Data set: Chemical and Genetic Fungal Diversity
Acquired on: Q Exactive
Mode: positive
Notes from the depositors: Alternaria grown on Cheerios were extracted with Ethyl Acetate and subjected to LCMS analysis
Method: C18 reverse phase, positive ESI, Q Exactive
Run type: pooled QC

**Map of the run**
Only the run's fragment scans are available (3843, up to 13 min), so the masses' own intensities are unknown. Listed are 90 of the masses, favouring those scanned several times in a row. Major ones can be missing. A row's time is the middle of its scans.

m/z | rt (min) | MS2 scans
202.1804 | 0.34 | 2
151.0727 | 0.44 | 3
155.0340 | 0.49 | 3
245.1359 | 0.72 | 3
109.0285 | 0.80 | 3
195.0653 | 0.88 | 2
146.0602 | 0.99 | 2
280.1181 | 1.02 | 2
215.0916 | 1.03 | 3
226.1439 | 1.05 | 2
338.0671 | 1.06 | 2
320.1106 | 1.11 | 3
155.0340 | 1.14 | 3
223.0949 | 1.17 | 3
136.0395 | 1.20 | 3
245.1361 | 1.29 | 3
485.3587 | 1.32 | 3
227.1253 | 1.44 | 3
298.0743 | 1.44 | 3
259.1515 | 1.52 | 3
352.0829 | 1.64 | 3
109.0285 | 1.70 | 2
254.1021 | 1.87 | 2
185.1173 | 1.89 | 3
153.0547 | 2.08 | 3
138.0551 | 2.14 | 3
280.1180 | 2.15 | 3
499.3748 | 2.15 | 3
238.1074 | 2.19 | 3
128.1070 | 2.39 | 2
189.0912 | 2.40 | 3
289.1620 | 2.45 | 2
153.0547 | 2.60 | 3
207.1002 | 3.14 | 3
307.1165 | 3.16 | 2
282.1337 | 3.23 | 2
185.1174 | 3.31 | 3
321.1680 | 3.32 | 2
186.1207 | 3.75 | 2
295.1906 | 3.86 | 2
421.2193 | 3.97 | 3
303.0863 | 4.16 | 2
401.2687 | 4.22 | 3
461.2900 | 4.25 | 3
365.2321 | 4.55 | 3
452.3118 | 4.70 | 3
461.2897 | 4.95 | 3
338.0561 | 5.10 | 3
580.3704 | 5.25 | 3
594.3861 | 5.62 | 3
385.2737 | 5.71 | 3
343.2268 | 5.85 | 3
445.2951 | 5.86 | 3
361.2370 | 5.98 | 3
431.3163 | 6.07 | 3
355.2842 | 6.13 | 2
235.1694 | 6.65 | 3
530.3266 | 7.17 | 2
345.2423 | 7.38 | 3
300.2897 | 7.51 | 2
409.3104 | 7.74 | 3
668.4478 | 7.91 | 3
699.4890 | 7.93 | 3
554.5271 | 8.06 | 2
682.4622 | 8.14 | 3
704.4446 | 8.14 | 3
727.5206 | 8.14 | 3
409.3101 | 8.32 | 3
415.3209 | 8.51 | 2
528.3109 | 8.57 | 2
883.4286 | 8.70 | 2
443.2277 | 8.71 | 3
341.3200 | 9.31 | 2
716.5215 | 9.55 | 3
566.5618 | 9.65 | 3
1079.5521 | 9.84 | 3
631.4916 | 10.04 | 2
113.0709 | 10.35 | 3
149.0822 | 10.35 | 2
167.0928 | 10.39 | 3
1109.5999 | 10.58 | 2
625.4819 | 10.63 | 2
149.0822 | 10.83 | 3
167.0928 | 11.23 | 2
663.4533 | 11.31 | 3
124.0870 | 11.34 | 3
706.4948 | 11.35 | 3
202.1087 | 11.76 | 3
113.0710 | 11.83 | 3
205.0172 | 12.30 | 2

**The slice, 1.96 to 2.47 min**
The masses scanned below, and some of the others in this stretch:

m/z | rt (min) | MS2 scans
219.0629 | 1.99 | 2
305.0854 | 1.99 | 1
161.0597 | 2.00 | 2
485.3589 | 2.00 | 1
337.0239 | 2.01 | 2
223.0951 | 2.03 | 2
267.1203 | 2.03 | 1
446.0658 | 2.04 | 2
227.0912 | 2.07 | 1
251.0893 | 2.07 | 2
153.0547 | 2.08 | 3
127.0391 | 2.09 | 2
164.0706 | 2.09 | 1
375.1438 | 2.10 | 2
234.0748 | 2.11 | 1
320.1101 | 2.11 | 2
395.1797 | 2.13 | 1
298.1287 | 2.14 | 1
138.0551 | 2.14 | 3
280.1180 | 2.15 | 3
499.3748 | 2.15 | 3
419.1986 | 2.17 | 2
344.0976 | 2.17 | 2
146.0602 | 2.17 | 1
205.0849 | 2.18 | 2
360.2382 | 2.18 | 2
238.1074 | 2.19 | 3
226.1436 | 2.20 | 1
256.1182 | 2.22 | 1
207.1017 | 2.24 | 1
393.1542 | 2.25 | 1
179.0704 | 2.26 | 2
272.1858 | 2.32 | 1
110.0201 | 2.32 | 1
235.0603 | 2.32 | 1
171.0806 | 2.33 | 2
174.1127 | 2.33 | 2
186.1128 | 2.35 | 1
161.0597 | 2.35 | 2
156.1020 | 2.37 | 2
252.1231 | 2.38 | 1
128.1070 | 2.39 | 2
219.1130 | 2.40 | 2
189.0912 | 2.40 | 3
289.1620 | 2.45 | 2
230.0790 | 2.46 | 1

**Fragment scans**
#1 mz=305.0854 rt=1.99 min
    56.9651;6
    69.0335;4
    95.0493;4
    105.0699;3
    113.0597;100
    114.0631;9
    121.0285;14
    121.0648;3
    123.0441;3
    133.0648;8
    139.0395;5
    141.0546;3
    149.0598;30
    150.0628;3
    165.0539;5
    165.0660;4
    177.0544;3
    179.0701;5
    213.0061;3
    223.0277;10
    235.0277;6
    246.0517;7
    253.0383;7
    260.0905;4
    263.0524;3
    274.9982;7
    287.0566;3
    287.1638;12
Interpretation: Low-mass fragments fit 139.0395 C7H7O3+, 113.0597 C6H9O2+. Formula: undetermined. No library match.

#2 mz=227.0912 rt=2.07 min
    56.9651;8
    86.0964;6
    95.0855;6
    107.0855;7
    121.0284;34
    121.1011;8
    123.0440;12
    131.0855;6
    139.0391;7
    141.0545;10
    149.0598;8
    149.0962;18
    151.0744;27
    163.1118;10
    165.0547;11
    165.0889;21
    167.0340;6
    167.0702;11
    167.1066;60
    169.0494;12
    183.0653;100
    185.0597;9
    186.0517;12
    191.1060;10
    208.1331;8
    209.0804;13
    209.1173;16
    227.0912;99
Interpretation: Likely formula C11H14O5 ([M+H]+, ion C11H15O5+). Confidence 0.75.
Annotated peaks: 227.0912 C11H15O5+ (precursor) | 209.0804 C11H13O4+ loss of H2O | 186.0517 C8H10O5+• | 183.0653 C9H11O4+ loss of C2H4O | 169.0494 C8H9O4+ loss of C3H6O | 167.0702 C9H11O3+ loss of C2H4O2 | 167.0340 C8H7O4+ loss of C3H8O | 165.0547 C9H9O3+ loss of C2H6O2 | 149.0962 C10H13O+ loss of CH2O4 | 149.0598 C9H9O2+ loss of C2H6O3 | 141.0545 C7H9O3+ loss of C4H6O2 | 139.0391 C7H7O3+ loss of C4H8O2 | 131.0855 C10H11+ loss of CH4O5 | 123.0440 C7H7O2+ loss of C4H8O3 | 121.1011 C9H13+ loss of C2H2O5 | 121.0284 C7H5O2+ loss of C4H10O3 | 107.0855 C8H11+ loss of C3H4O5 | 95.0855 C7H11+ loss of C4H4O5

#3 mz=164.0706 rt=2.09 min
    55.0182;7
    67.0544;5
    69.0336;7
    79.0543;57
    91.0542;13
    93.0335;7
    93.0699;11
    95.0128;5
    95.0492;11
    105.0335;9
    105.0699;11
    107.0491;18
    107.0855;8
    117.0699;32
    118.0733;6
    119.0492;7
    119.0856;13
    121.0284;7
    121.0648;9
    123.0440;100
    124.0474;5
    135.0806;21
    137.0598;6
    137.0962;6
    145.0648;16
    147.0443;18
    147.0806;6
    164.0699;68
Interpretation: Ion formula C9H10NO2+; adduct and structure open. Confidence 0.97.
Annotated peaks: 164.0699 C9H10NO2+ (precursor) | 147.0443 C9H7O2+ loss of NH3 | 137.0598 C8H9O2+ loss of HCN | 123.0440 C7H7O2+ loss of C2H3N | 121.0648 C8H9O+ loss of HNCO | 121.0284 C7H5O2+ loss of C2H5N | 119.0492 C8H7O+ loss of CH3NO | 107.0491 C7H7O+ loss of C2H3NO | 105.0699 C8H9+ loss of CHNO2 | 105.0335 C7H5O+ loss of C2H5NO | 95.0492 C6H7O+ loss of C3H3NO | 95.0128 C5H3O2+ loss of C4H7N | 93.0699 C7H9+ loss of C2HNO2 | 93.0335 C6H5O+ loss of C3H5NO | 91.0542 C7H7+ loss of C2H3NO2 | 79.0543 C6H7+ loss of C3H3NO2 | 69.0336 C4H5O+ loss of C5H5NO | 67.0544 C5H7+ loss of C4H3NO2 | 55.0182 C3H3O+ loss of C6H7NO

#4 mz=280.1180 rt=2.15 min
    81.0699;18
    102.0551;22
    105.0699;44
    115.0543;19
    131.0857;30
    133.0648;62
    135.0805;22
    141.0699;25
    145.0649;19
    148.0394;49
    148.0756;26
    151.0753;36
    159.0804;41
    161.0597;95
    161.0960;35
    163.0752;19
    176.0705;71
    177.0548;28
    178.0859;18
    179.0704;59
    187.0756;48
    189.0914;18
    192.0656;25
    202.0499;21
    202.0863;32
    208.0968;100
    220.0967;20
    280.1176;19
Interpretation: Ion formula C14H18NO5+; adduct and structure open. Confidence 0.99.
Annotated peaks: 280.1176 C14H18NO5+ (precursor) | 220.0967 C12H14NO3+ loss of C2H4O2 | 208.0968 C11H14NO3+ loss of C3H4O2 | 202.0863 C12H12NO2+ loss of C2H6O3 | 202.0499 C11H8NO3+ | 192.0656 C10H10NO3+ loss of C4H8O2 | 189.0914 C12H13O2+ loss of C2H5NO3 | 187.0756 C12H11O2+ loss of C2H7NO3 | 179.0704 C10H11O3+ loss of C4H7NO2 | 178.0859 C10H12NO2+ loss of C4H6O3 | 177.0548 C10H9O3+ loss of C4H9NO2 | 176.0705 C10H10NO2+ loss of C4H8O3 | 163.0752 C10H11O2+ loss of C4H7NO3 | 161.0960 C11H13O+ loss of C3H5NO4 | 161.0597 C10H9O2+ loss of C4H9NO3 | 159.0804 C11H11O+ loss of C3H7NO4 | 151.0753 C9H11O2+ loss of C5H7NO3 | 148.0756 C9H10NO+ loss of C5H8O4 | 148.0394 C8H6NO2+ loss of C6H12O3 | 145.0649 C10H9O+ loss of C4H9NO4 | 141.0699 C11H9+ loss of C3H9NO5 | 135.0805 C9H11O+ loss of C5H7NO4 | 133.0648 C9H9O+ loss of C5H9NO4 | 131.0857 C10H11+ loss of C4H7NO5 | 115.0543 C9H7+ loss of C5H11NO5 | 105.0699 C8H9+ loss of C6H9NO5 | 102.0551 C4H8NO2+ loss of C10H10O3 | 81.0699 C6H9+ loss of C8H9NO5
Candidates, with the chance of each: 32% C=C1C(O)C2(C(=O)N1OC)C(=CCC)C=CC(=O)C2O as [M+H]+ | 8% CCC=C1C=CC(=O)C(O)C12C(=O)N(OC)C1(C)OC21 as [M+H]+ | 4% CC=CC1C=CC(=O)C(O)C12C(=O)N(OC)C(C)(O)C2O as [M+H-H2O]+ | 56% something else

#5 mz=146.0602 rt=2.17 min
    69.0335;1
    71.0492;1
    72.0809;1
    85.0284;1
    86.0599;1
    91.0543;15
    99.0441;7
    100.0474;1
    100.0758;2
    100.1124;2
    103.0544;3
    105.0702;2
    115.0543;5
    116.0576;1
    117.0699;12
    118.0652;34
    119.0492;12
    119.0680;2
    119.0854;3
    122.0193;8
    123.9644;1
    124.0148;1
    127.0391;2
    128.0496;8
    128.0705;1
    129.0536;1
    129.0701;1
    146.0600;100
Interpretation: Ion formula C9H8NO+; adduct and structure open. Confidence 1.00.
Annotated peaks: 146.0600 C9H8NO+ (precursor) | 128.0496 C9H6N+ loss of H2O | 119.0492 C8H7O+ loss of HCN | 118.0652 C8H8N+ loss of CO | 103.0544 C8H7+ loss of HNCO | 91.0543 C7H7+ loss of C2HNO

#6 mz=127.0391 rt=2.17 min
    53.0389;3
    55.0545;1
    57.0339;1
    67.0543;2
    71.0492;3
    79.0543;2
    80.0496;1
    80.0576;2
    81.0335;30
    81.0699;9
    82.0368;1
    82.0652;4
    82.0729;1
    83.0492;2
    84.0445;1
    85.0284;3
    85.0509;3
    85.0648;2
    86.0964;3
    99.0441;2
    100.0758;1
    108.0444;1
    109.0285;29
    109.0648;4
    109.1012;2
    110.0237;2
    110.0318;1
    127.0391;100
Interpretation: Ion formula C6H7O3+; adduct and structure open. Confidence 1.00.
Annotated peaks: 127.0391 C6H7O3+ (precursor) | 109.0285 C6H5O2+ loss of H2O | 99.0441 C5H7O2+ loss of CO | 85.0284 C4H5O2+ loss of C2H2O | 83.0492 C5H7O+ loss of CO2 | 81.0335 C5H5O+ loss of CH2O2 | 71.0492 C4H7O+ loss of C2O2 | 57.0339 C3H5O+ loss of C3H2O2 | 55.0545 C4H7+ loss of C2O3 | 53.0389 C4H5+ loss of C2H2O3

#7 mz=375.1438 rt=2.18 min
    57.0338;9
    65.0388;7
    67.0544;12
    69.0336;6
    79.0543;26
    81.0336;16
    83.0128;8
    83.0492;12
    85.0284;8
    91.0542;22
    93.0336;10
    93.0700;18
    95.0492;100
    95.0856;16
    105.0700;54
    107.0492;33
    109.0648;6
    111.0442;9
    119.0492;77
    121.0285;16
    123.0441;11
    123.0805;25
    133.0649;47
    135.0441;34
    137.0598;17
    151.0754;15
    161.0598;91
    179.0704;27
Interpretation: Ion formula probably C20H23O7+. Confidence 0.81.
Annotated peaks: 179.0704 C10H11O3+ loss of C10H12O4 | 161.0598 C10H9O2+ | 151.0754 C9H11O2+ | 137.0598 C8H9O2+ | 135.0441 C8H7O2+ | 133.0649 C9H9O+ | 123.0805 C8H11O+ | 123.0441 C7H7O2+ | 121.0285 C7H5O2+ | 119.0492 C8H7O+ | 111.0442 C6H7O2+ | 109.0648 C7H9O+ | 107.0492 C7H7O+ | 105.0700 C8H9+ | 95.0856 C7H11+ | 95.0492 C6H7O+ | 93.0700 C7H9+ | 93.0336 C6H5O+ | 91.0542 C7H7+ | 85.0284 C4H5O2+ | 83.0492 C5H7O+ | 83.0128 C4H3O2+ | 81.0336 C5H5O+ | 79.0543 C6H7+ | 69.0336 C4H5O+ | 67.0544 C5H7+ | 65.0388 C5H5+ | 57.0338 C3H5O+

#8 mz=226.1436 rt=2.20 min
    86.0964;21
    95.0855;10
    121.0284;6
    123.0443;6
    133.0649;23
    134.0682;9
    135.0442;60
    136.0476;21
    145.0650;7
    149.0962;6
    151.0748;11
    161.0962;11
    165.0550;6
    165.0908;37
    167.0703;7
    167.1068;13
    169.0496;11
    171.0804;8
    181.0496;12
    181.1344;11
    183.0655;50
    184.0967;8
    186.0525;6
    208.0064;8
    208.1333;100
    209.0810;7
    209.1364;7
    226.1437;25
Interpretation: Ion formula C12H20NO3+; adduct and structure open. Confidence 0.99.
Annotated peaks: 226.1437 C12H20NO3+ (precursor) | 208.1333 C12H18NO2+ loss of H2O | 184.0967 C9H14NO3+ loss of C3H6 | 167.1068 C10H15O2+ loss of C2H5NO | 167.0703 C9H11O3+ loss of C3H9N | 165.0908 C10H13O2+ loss of C2H7NO | 161.0962 C11H13O+ | 151.0748 C9H11O2+ loss of C3H9NO | 149.0962 C10H13O+ loss of C2H7NO2 | 145.0650 C10H9O+ | 133.0649 C9H9O+ | 123.0443 C7H7O2+ loss of C5H13NO | 121.0284 C7H5O2+ | 95.0855 C7H11+ loss of C5H9NO3 | 86.0964 C5H12N+ loss of C7H8O3

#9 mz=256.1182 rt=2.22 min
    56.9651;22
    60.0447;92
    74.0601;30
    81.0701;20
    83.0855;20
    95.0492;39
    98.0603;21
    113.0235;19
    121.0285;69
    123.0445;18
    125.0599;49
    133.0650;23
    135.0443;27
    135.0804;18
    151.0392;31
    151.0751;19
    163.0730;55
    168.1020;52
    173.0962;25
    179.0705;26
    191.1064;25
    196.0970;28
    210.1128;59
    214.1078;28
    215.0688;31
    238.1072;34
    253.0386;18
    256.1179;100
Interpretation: Ion formula C12H18NO5+; adduct and structure open. Confidence 0.99.
Annotated peaks: 256.1179 C12H18NO5+ (precursor) | 238.1072 C12H16NO4+ loss of H2O | 214.1078 C10H16NO4+ loss of C2H2O | 210.1128 C11H16NO3+ loss of CH2O2 | 196.0970 C10H14NO3+ loss of C2H4O2 | 179.0705 C10H11O3+ loss of C2H7NO2 | 168.1020 C9H14NO2+ loss of C3H4O3 | 151.0751 C9H11O2+ loss of C3H7NO3 | 151.0392 C8H7O3+ loss of C4H11NO2 | 135.0804 C9H11O+ loss of C3H7NO4 | 135.0443 C8H7O2+ loss of C4H11NO3 | 133.0650 C9H9O+ loss of C3H9NO4 | 125.0599 C7H9O2+ loss of C5H9NO3 | 123.0445 C7H7O2+ loss of C5H11NO3 | 121.0285 C7H5O2+ loss of C5H13NO3 | 113.0235 C5H5O3+ loss of C7H13NO2 | 98.0603 C5H8NO+ loss of C7H10O4 | 95.0492 C6H7O+ loss of C6H11NO4 | 83.0855 C6H11+ loss of C6H7NO5 | 81.0701 C6H9+ loss of C6H9NO5 | 74.0601 C3H8NO+ loss of C9H10O4 | 60.0447 C2H6NO+ loss of C10H12O4
Candidates for C12H17NO5 [M+H]+, with the chance of each: 10% Rubrobramide, CC(C)CC12NC(=O)C3(O)C(=O)CC(C)(OC13)O2 | 90% something else

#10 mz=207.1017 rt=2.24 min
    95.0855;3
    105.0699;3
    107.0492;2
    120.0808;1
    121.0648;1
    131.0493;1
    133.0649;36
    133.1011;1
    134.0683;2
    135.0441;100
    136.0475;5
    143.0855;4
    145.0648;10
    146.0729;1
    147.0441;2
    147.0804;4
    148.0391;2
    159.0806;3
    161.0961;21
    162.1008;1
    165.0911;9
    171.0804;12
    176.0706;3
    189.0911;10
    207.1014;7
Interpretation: Ion formula C12H15O3+; adduct and structure open. Confidence 1.00.
Annotated peaks: 207.1014 C12H15O3+ (precursor) | 189.0911 C12H13O2+ loss of H2O | 171.0804 C12H11O+ loss of 2 H2O | 165.0911 C10H13O2+ loss of C2H2O | 161.0961 C11H13O+ loss of CH2O2 | 147.0804 C10H11O+ loss of C2H4O2 | 145.0648 C10H9O+ loss of C2H6O2 | 143.0855 C11H11+ loss of CH2O2 + H2O | 135.0441 C8H7O2+ loss of C4H8O | 133.0649 C9H9O+ loss of C3H6O2
Candidates for C12H16O4 [M+H-H2O]+, with the chance of each: 10% 1-(1,3-Dihydro-4-hydroxy-1-isobenzofuran, CC(O)C(O)CC1OCc2c(O)cccc21 | 90% something else

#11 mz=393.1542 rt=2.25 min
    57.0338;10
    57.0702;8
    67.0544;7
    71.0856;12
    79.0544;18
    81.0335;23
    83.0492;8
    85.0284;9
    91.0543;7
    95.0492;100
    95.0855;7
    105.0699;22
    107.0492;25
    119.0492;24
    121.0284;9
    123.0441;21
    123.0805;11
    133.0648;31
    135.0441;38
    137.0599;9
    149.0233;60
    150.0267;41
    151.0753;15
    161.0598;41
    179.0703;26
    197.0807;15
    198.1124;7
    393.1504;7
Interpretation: Ion formula probably C20H25O8+. Confidence 0.81.
Annotated peaks: 393.1504 C20H25O8+ (precursor) | 197.0807 C10H13O4+ loss of C10H12O4 | 179.0703 C10H11O3+ | 161.0598 C10H9O2+ | 151.0753 C9H11O2+ | 149.0233 C8H5O3+ | 137.0599 C8H9O2+ | 135.0441 C8H7O2+ | 133.0648 C9H9O+ | 123.0805 C8H11O+ | 123.0441 C7H7O2+ | 121.0284 C7H5O2+ | 119.0492 C8H7O+ | 107.0492 C7H7O+ | 105.0699 C8H9+ | 95.0855 C7H11+ | 95.0492 C6H7O+ | 91.0543 C7H7+ | 85.0284 C4H5O2+ | 83.0492 C5H7O+ | 81.0335 C5H5O+ | 79.0544 C6H7+ | 71.0856 C5H11+ | 67.0544 C5H7+ | 57.0702 C4H9+ | 57.0338 C3H5O+
Candidates, with the chance of each: 19% Vermiculine, CC(=O)CC1CCC(=O)C=CC(=O)OC(CC(C)=O)CCC(=O)C=CC(=O)O1 as [M+H]+ | 10% Diplopyrone, CC(O)C1C=CC2OC(=O)C=CC2O1 as [2M+H]+ | 3% Diplobifuranylone D, CC(O)C1C=CC(C2C=CC(=O)O2)O1 as [2M+H]+ | 68% something else

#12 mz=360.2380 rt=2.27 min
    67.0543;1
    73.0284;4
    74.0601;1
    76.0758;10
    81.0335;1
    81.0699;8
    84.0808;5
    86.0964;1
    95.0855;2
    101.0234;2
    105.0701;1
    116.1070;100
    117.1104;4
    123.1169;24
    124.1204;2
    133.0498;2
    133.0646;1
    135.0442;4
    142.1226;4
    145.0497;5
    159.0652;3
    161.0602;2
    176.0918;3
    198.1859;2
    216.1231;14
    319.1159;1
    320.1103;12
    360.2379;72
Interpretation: Likely formula C18H33NO6 ([M+H]+, ion C18H34NO6+). Confidence 0.94.
Annotated peaks: 360.2379 C18H34NO6+ (precursor) | 216.1231 C10H18NO4+ loss of C8H16O2 | 145.0497 C6H9O4+ | 135.0442 C8H7O2+ | 123.1169 C9H15+ | 116.1070 C6H14NO+ | 84.0808 C5H10N+ | 81.0699 C6H9+ | 76.0758 C3H10NO+

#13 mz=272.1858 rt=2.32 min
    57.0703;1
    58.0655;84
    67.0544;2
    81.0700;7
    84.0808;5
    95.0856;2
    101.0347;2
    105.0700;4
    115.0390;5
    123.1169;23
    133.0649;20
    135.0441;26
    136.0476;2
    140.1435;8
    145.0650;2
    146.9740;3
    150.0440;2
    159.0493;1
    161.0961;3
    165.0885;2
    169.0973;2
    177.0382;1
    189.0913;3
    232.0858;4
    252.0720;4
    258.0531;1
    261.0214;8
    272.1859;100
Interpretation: Likely formula C14H25NO4 ([M+H]+, ion C14H26NO4+). Confidence 0.98.
Annotated peaks: 272.1859 C14H26NO4+ (precursor) | 161.0961 C11H13O+ | 140.1435 C9H18N+ loss of C5H8O4 | 135.0441 C8H7O2+ | 133.0649 C9H9O+ | 123.1169 C9H15+ loss of C5H11NO4 | 115.0390 C5H7O3+ loss of C9H19NO | 105.0700 C8H9+ | 84.0808 C5H10N+ loss of C9H16O4 | 81.0700 C6H9+ loss of C8H17NO4 | 58.0655 C3H8N+
Candidates for C14H25NO4 [M+H]+, with the chance of each: 11% COC(=O)CCC(=O)OC1CC(C)(C)NC(C)(C)C1 | 11% CC1(C)CC(OC(=O)CCCC(=O)O)CC(C)(C)N1 | 78% something else

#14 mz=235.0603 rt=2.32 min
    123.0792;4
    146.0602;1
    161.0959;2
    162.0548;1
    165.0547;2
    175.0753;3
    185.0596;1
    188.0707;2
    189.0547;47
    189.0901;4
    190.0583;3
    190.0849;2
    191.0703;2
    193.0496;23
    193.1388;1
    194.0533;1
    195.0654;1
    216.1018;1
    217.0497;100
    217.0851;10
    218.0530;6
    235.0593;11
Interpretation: Likely formula C12H10O5 ([M+H]+, ion C12H11O5+). Confidence 0.94.
Annotated peaks: 235.0593 C12H11O5+ (precursor) | 217.0497 C12H9O4+ loss of H2O | 193.0496 C10H9O4+ loss of C2H2O | 189.0547 C11H9O3+ loss of CH2O2
Candidates for C12H10O5 [M+H]+, with the chance of each: 12% Cc1cc(=O)c2c(CC(=O)O)cc(O)cc2o1 | 8% Anhydrobrazilic Acid, COc1ccc2c(=O)c(CC(=O)O)coc2c1 | 4% 6-acetyl-5,7-dihydroxy-2-methylchromen-4-one, CC(=O)c1c(O)cc2oc(C)cc(=O)c2c1O | 76% something else

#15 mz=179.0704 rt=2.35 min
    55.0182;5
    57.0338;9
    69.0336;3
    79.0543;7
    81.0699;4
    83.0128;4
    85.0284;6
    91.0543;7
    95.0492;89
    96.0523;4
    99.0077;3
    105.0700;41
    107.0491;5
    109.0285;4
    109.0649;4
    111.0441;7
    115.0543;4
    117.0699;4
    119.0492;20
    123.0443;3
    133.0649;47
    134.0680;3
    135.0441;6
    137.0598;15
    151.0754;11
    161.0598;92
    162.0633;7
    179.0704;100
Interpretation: Ion formula C10H11O3+; adduct and structure open. Confidence 1.00.
Annotated peaks: 179.0704 C10H11O3+ (precursor) | 161.0598 C10H9O2+ loss of H2O | 151.0754 C9H11O2+ loss of CO | 137.0598 C8H9O2+ loss of C2H2O | 135.0441 C8H7O2+ loss of C2H4O | 133.0649 C9H9O+ loss of CH2O2 | 119.0492 C8H7O+ loss of C2H4O2 | 117.0699 C9H9+ loss of CH2O3 | 115.0543 C9H7+ loss of CH2O2 + H2O | 111.0441 C6H7O2+ loss of C4H4O | 109.0649 C7H9O+ loss of C3H2O2 | 109.0285 C6H5O2+ loss of C4H6O | 107.0491 C7H7O+ loss of C3H4O2 | 105.0700 C8H9+ loss of C2H2O3 | 95.0492 C6H7O+ loss of C4H4O2 | 91.0543 C7H7+ loss of C3H4O3 | 85.0284 C4H5O2+ loss of C6H6O | 83.0128 C4H3O2+ loss of C6H8O | 81.0699 C6H9+ loss of C4H2O3 | 79.0543 C6H7+ loss of C4H4O3 | 57.0338 C3H5O+ loss of C7H6O2 | 55.0182 C3H3O+ loss of C7H8O2

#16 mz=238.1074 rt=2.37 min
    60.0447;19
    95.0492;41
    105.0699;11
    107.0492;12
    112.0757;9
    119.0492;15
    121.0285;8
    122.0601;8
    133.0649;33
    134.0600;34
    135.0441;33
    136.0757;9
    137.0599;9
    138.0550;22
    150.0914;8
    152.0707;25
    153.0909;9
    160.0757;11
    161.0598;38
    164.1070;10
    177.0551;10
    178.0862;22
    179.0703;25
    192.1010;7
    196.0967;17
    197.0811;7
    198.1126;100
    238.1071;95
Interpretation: Ion formula C12H16NO4+; adduct and structure open. Confidence 0.99.
Annotated peaks: 238.1071 C12H16NO4+ (precursor) | 197.0811 C10H13O4+ loss of C2H3N | 196.0967 C10H14NO3+ loss of C2H2O | 192.1010 C11H14NO2+ loss of CH2O2 | 179.0703 C10H11O3+ loss of C2H5NO | 178.0862 C10H12NO2+ loss of C2H4O2 | 177.0551 C10H9O3+ loss of C2H7NO | 164.1070 C10H14NO+ loss of C2H2O3 | 161.0598 C10H9O2+ loss of C2H7NO2 | 160.0757 C10H10NO+ loss of C2H6O3 | 153.0909 C9H13O2+ loss of C3H3NO2 | 152.0707 C8H10NO2+ loss of C4H6O2 | 150.0914 C9H12NO+ loss of C3H4O3 | 138.0550 C7H8NO2+ loss of C5H8O2 | 137.0599 C8H9O2+ loss of C4H7NO2 | 136.0757 C8H10NO+ loss of C4H6O3 | 135.0441 C8H7O2+ loss of C4H9NO2 | 134.0600 C8H8NO+ loss of C4H8O3 | 133.0649 C9H9O+ loss of C3H7NO3 | 122.0601 C7H8NO+ loss of C5H8O3 | 121.0285 C7H5O2+ loss of C5H11NO2 | 119.0492 C8H7O+ loss of C4H9NO3 | 112.0757 C6H10NO+ loss of C6H6O3 | 107.0492 C7H7O+ loss of C5H9NO3 | 105.0699 C8H9+ loss of C4H7NO4 | 95.0492 C6H7O+ loss of C6H9NO3 | 60.0447 C2H6NO+ loss of C10H10O3

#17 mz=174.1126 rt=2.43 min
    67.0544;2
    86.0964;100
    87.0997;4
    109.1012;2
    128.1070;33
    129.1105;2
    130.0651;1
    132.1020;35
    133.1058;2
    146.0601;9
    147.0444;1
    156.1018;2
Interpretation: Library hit: N-acetyl-l-leucine; C8H15NO3; [M+H]+; CC(=O)NC(CC(C)C)C(=O)O. Regioisomers cannot be ruled out by MS2. Class: Carboxylic acids and derivatives.
Annotated peaks: 156.1018 C8H14NO2+ loss of H2O | 132.1020 C6H14NO2+ loss of C2H2O | 128.1070 C7H14NO+ loss of CH2O2 | 86.0964 C5H12N+ loss of C3H4O3

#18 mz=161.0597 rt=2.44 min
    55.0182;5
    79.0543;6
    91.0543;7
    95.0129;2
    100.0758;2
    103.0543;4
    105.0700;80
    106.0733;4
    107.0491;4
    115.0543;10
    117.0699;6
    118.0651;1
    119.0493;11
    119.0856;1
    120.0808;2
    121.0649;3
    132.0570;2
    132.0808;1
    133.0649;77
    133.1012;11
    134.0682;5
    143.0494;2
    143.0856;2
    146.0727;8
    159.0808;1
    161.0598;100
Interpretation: Ion formula C10H9O2+; adduct and structure open. Confidence 1.00.
Annotated peaks: 161.0598 C10H9O2+ (precursor) | 133.0649 C9H9O+ loss of CO | 119.0493 C8H7O+ loss of C2H2O | 117.0699 C9H9+ loss of CO2 | 115.0543 C9H7+ loss of CH2O2 | 107.0491 C7H7O+ loss of C3H2O | 105.0700 C8H9+ loss of C2O2 | 103.0543 C8H7+ loss of C2H2O2 | 91.0543 C7H7+ loss of C3H2O2 | 79.0543 C6H7+ loss of C4H2O2 | 55.0182 C3H3O+ loss of C7H6O

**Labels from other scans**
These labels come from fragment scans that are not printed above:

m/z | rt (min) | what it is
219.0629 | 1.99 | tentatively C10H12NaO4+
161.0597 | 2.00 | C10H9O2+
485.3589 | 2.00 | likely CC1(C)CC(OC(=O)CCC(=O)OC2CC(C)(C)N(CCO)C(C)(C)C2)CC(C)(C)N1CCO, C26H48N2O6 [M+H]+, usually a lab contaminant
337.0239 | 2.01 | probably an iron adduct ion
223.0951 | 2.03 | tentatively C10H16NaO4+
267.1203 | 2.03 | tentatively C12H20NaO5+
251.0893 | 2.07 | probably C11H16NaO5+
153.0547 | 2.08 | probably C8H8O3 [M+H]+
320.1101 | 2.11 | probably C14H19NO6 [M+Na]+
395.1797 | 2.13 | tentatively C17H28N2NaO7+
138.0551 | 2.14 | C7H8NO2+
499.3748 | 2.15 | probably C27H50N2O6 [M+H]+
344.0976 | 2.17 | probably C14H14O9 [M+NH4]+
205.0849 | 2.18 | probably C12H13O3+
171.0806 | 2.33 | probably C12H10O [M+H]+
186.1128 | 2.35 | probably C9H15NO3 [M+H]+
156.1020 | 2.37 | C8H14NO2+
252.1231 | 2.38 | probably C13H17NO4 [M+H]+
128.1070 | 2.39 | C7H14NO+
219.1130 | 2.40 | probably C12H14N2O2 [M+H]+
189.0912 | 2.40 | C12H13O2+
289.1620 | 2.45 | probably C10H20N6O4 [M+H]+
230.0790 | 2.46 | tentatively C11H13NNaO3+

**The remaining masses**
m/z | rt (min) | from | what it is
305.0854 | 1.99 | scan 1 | unknown
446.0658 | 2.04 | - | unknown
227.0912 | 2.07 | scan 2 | probably C11H14O5 [M+H]+
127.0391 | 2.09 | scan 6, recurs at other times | C6H7O3+ (perhaps background, or a peak's tail)
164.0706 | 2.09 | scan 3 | C9H10NO2+
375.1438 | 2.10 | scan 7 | tentatively C20H23O7+
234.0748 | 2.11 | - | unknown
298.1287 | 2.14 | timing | probably [M+H]+ of the molecule that gives 320.1101 (C14H19NO6)
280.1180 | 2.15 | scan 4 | C14H18NO5+
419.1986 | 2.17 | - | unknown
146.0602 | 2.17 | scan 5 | C9H8NO+
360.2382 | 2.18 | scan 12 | probably C18H33NO6 [M+H]+
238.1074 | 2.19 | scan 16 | C12H16NO4+
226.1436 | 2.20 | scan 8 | C12H20NO3+
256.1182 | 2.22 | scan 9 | C12H18NO5+
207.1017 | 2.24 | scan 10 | C12H15O3+
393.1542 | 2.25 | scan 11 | tentatively C20H25O8+
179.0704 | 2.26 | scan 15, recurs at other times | C10H11O3+ (perhaps background, or a peak's tail)
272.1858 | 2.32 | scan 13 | probably C14H25NO4 [M+H]+
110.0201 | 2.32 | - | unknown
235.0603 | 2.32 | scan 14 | probably C12H10O5 [M+H]+
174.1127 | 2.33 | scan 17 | putatively N-acetyl-l-leucine or an isomer, C8H15NO3 [M+H]+
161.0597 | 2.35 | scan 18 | C10H9O2+

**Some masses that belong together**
- At 2.11 min, 2 masses probably come from one molecule, C14H19NO6: 320.1101 [M+Na]+ and 298.1287 [M+H]+.